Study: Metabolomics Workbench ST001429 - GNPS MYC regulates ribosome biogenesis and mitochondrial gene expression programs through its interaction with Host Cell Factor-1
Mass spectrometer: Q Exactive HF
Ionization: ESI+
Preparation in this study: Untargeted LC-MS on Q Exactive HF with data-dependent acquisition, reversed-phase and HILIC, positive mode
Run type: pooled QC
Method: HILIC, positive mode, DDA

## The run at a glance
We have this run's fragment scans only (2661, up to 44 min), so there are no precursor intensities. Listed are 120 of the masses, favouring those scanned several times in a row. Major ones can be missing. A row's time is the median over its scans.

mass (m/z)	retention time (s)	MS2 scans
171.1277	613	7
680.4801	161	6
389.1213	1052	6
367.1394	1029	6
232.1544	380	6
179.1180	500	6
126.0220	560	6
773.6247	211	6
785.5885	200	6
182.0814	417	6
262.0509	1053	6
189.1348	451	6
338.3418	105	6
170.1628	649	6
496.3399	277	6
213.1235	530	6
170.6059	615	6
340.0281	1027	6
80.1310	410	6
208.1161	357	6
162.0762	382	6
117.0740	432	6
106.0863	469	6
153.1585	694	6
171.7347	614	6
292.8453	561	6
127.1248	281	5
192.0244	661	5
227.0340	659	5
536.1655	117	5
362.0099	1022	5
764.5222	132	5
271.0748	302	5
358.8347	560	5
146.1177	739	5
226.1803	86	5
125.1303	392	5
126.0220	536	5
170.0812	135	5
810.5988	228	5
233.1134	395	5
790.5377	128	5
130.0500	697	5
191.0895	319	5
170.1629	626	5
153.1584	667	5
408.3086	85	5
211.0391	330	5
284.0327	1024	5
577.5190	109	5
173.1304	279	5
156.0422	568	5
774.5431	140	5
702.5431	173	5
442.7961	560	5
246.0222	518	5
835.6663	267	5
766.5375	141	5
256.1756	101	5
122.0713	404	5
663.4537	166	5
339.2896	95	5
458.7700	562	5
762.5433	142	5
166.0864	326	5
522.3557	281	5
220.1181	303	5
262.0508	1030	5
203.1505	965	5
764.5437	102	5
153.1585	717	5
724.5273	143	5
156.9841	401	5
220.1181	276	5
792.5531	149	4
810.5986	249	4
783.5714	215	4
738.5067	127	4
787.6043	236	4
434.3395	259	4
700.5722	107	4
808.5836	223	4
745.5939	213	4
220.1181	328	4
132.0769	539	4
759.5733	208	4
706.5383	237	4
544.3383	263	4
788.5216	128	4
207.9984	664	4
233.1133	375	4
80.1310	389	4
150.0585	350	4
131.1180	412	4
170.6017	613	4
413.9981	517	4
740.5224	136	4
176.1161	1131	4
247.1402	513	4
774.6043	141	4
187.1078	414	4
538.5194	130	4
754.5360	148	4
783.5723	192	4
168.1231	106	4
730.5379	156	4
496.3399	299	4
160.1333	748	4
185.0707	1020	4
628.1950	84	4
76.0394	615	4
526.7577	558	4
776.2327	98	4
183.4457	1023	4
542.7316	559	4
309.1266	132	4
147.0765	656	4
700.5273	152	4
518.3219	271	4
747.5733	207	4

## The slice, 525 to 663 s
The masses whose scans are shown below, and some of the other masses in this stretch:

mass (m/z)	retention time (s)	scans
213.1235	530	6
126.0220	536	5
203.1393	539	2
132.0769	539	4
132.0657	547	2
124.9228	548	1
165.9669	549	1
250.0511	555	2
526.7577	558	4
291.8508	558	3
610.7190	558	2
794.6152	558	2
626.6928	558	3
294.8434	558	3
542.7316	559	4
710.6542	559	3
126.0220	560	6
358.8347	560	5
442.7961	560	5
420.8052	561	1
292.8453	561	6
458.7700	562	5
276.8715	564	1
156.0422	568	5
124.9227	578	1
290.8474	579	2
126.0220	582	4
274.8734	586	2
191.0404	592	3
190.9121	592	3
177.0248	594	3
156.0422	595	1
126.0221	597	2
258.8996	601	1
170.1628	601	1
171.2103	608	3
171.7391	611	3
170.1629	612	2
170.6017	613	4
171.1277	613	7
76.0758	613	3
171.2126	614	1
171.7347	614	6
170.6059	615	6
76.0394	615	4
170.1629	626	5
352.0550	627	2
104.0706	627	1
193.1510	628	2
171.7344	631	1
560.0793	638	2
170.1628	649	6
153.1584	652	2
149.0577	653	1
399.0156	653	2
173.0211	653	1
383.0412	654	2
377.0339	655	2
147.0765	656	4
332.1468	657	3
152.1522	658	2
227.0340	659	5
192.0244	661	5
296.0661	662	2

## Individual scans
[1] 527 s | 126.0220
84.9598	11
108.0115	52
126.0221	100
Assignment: Likely Taurine, NCCS(=O)(=O)O (C2H7NO3S, [M+H]+). Class: Organic sulfonic acids and derivatives.
Chance of each structure for C2H7NO3S [M+H]+: Taurine, NCCS(=O)(=O)O, p=0.77 | none of these, p=0.23
Fragment ions: 126.0221 = C2H8NO3S+ (precursor) | 108.0115 = C2H6NO2S+

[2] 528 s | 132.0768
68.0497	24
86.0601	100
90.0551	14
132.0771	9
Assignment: Ion C4H10N3O2+, likely [M+H]+ of C4H9N3O2; structure open.

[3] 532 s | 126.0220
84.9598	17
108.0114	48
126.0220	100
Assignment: Likely Taurine, NCCS(=O)(=O)O (C2H7NO3S, [M+H]+).
Chance of each structure for C2H7NO3S [M+H]+: Taurine, NCCS(=O)(=O)O, p=0.77 | none of these, p=0.23
Fragment ions: 126.0220 = C2H8NO3S+ (precursor) | 108.0114 = C2H6NO2S+

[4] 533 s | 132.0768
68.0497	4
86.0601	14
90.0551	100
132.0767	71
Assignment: Likely Creatine, CN(CC(=O)O)C(=N)N (C4H9N3O2, [M+H]+).
Chance of each structure for C4H9N3O2 [M+H]+: Creatine, CN(CC(=O)O)C(=N)N, p=0.86 | none of these, p=0.14
Fragment ions: 132.0767 = C4H10N3O2+ (precursor) | 90.0551 = C3H8NO2+

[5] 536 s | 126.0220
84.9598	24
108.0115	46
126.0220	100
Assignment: Likely Taurine, NCCS(=O)(=O)O (C2H7NO3S, [M+H]+).
Chance of each structure for C2H7NO3S [M+H]+: Taurine, NCCS(=O)(=O)O, p=0.77 | none of these, p=0.23
Fragment ions: 126.0220 = C2H8NO3S+ (precursor) | 108.0115 = C2H6NO2S+

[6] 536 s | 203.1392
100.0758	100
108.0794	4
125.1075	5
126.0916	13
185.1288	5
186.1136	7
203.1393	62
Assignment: Tentatively N-Acetylisoputreanine, CC(=O)NCCCNCCCC(=O)O (C9H18N2O3, [M+H]+).
Chance of each structure for C9H18N2O3 [M+H]+: N-Acetylisoputreanine, CC(=O)NCCCNCCCC(=O)O, p=0.67 | none of these, p=0.33
Fragment ions: 203.1393 = C9H19N2O3+ (precursor) | 186.1136 = C9H16NO3+ | 185.1288 = C9H17N2O2+ | 126.0916 = C7H12NO+ | 125.1075 = C7H13N2+ | 100.0758 = C5H10NO+

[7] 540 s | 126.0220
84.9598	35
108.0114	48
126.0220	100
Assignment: Likely Taurine, NCCS(=O)(=O)O (C2H7NO3S, [M+H]+).
Chance of each structure for C2H7NO3S [M+H]+: Taurine, NCCS(=O)(=O)O, p=0.89 | none of these, p=0.11
Fragment ions: 126.0220 = C2H8NO3S+ (precursor) | 108.0114 = C2H6NO2S+

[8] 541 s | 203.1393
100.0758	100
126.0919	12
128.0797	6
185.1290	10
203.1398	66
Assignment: Ion C9H19N2O3+, likely [M+H]+ of C9H18N2O3; structure open.
Chance of each structure for C9H18N2O3 [M+H]+: N-Acetylisoputreanine, CC(=O)NCCCNCCCC(=O)O, p=0.33 | none of these, p=0.67
Fragment ions: 203.1398 = C9H19N2O3+ (precursor) | 185.1290 = C9H17N2O2+ | 126.0919 = C7H12NO+ | 100.0758 = C5H10NO+

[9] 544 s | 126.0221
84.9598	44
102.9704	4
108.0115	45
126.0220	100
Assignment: Best structure, with high confidence: Taurine, NCCS(=O)(=O)O (C2H7NO3S, [M+H]+).
Chance of each structure for C2H7NO3S [M+H]+: Taurine, NCCS(=O)(=O)O, p=0.97 | none of these, p=0.03
Fragment ions: 126.0220 = C2H8NO3S+ (precursor) | 108.0115 = C2H6NO2S+

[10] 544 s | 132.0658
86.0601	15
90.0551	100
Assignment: Likely N-acetylalanine, CC(=O)NC(C)C(=O)O (C5H9NO3, [M+H]+). Class: Carboxylic acids and derivatives.
Chance of each structure for C5H9NO3 [M+H]+: N-acetylalanine, CC(=O)NC(C)C(=O)O, p=0.74 | none of these, p=0.26
Fragment ions: 90.0551 = C3H8NO2+ | 86.0601 = C4H8NO+

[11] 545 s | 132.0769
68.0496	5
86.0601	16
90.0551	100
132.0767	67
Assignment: Likely Creatine, CN(CC(=O)O)C(=N)N (C4H9N3O2, [M+H]+).
Chance of each structure for C4H9N3O2 [M+H]+: Creatine, CN(CC(=O)O)C(=N)N, p=0.87 | none of these, p=0.13
Fragment ions: 132.0767 = C4H10N3O2+ (precursor) | 90.0551 = C3H8NO2+

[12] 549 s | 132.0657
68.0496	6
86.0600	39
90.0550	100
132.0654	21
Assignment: Likely N-acetylalanine, CC(=O)NC(C)C(=O)O (C5H9NO3, [M+H]+).
Chance of each structure for C5H9NO3 [M+H]+: N-acetylalanine, CC(=O)NC(C)C(=O)O, p=0.74 | none of these, p=0.26
Fragment ions: 132.0654 = C5H10NO3+ (precursor) | 90.0550 = C3H8NO2+ | 86.0600 = C4H8NO+ | 68.0496 = C4H6N+

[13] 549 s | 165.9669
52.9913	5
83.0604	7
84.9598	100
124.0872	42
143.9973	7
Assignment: No confident formula. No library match.

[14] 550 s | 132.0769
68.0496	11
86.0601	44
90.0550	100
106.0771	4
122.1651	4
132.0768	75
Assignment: Likely Creatine, CN(CC(=O)O)C(=N)N (C4H9N3O2, [M+H]+).
Chance of each structure for C4H9N3O2 [M+H]+: Creatine, CN(CC(=O)O)C(=N)N, p=0.87 | none of these, p=0.13
Fragment ions: 132.0768 = C4H10N3O2+ (precursor) | 90.0550 = C3H8NO2+

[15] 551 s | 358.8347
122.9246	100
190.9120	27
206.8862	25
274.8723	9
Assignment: Reads as inorganic or metal-containing ion.

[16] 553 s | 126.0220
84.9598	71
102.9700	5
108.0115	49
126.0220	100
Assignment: Best structure, with high confidence: Taurine, NCCS(=O)(=O)O (C2H7NO3S, [M+H]+).

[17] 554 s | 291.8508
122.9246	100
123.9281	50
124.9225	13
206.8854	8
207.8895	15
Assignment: Reads as inorganic or metal-containing ion.

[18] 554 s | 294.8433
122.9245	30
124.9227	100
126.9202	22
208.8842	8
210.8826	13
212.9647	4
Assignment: Reads as inorganic or metal-containing ion.

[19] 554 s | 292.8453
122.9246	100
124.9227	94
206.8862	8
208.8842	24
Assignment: Reads as inorganic or metal-containing ion.

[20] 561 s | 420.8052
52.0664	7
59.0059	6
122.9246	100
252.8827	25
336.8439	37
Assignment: Reads as inorganic or metal-containing ion.

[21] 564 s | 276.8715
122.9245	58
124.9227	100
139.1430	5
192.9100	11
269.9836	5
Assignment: Reads as inorganic or metal-containing ion.

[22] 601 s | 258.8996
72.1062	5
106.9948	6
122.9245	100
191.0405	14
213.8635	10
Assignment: Reads as inorganic or metal-containing ion.

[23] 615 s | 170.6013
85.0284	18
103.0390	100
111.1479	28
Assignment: No confident formula. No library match.

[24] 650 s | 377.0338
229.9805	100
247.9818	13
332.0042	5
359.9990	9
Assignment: Reads as inorganic or metal-containing ion.

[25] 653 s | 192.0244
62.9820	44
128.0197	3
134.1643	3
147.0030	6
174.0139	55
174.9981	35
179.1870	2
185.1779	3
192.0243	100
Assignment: Mass differences fit NH3 to 174.9981, H2O to 174.0139, CH3NO to 147.0030, C5H7NO3 to 62.9820. No confident formula. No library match.

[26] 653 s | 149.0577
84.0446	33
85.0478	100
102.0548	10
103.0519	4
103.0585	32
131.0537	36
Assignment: Fragments with one fitting formula: 84.0446 C4H6NO+. No confident formula. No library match.

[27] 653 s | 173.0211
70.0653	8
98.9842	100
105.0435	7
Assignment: Tentative composition C3H10O6P+. This spectrum alone may not be enough to confirm it.
Chance of each structure for C3H9O6P [M+H]+: Glycerol 3-phosphate, O=P(O)(O)OCC(O)CO, p=0.38 | Glycerol 2-phosphate, O=P(O)(O)OC(CO)CO, p=0.10 | none of these, p=0.52
Fragment ions: 98.9842 = H4O4P+

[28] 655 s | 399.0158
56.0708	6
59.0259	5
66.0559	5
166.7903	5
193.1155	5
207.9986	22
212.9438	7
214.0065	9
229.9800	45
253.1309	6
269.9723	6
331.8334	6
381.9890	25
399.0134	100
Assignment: Mass differences fit NH3 to 381.9890, C5H7NO3 to 269.9723. No confident formula. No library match.

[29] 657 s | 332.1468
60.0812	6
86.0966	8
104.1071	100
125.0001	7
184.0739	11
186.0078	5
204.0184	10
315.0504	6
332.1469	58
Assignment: Ion C11H27NO8P+, likely [M+H]+ of C11H26NO8P; structure open.
Chance of each structure for C11H26NO8P [M+H]+: C[N+](C)(C)CCOP(=O)([O-])OCC(O)COCC(O)CO (in silico), p=0.17 | none of these, p=0.83
Fragment ions: 332.1469 = C11H27NO8P+ (precursor) | 184.0739 = C5H15NO4P+ | 125.0001 = C2H6O4P+ | 104.1071 = C5H14NO+ | 86.0966 = C5H12N+ | 60.0812 = C3H10N+

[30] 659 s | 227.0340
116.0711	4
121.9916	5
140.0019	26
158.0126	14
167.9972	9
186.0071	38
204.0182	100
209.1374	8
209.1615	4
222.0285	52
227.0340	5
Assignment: Reads as metal adduct ion.

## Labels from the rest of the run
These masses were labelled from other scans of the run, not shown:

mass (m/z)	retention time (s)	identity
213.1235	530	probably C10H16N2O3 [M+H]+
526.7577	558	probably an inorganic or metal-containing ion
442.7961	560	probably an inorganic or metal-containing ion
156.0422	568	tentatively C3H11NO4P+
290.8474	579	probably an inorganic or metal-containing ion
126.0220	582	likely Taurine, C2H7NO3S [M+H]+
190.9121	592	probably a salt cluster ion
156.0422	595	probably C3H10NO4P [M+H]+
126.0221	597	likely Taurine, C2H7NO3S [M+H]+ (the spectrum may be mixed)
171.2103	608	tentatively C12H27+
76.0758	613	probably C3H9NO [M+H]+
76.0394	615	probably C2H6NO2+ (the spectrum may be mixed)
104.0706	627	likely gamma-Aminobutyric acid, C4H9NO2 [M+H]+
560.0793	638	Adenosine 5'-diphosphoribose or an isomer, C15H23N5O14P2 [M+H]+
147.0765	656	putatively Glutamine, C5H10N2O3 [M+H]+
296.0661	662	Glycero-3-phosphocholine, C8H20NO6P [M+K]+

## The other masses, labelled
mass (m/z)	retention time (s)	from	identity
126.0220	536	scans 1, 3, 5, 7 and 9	likely Taurine, C2H7NO3S [M+H]+
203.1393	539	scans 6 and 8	tentatively N-Acetylisoputreanine, C9H18N2O3 [M+H]+
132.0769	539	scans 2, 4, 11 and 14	likely Creatine, C4H9N3O2 [M+H]+
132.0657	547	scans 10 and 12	likely N-acetylalanine, C5H9NO3 [M+H]+
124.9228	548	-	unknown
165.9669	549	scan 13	unknown
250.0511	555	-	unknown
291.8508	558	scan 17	probably an inorganic or metal-containing ion
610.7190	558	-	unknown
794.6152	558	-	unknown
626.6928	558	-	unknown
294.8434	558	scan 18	probably an inorganic or metal-containing ion
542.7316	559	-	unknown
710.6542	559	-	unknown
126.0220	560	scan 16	likely Taurine, C2H7NO3S [M+H]+
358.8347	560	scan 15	probably an inorganic or metal-containing ion
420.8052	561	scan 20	probably an inorganic or metal-containing ion
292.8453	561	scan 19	probably an inorganic or metal-containing ion
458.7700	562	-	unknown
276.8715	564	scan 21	probably an inorganic or metal-containing ion
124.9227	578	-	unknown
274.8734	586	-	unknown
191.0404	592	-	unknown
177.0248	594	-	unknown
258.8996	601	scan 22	probably an inorganic or metal-containing ion
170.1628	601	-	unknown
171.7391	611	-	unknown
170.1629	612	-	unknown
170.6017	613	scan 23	unknown
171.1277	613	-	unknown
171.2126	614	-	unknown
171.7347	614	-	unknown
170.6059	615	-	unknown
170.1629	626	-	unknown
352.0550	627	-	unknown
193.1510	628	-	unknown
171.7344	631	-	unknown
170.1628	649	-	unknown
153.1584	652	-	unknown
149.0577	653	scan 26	unknown
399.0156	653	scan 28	unknown
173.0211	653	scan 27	tentatively C3H10O6P+
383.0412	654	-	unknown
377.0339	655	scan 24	probably an inorganic or metal-containing ion
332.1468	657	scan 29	probably C11H26NO8P [M+H]+
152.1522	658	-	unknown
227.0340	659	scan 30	probably a metal adduct ion
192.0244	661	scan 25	unknown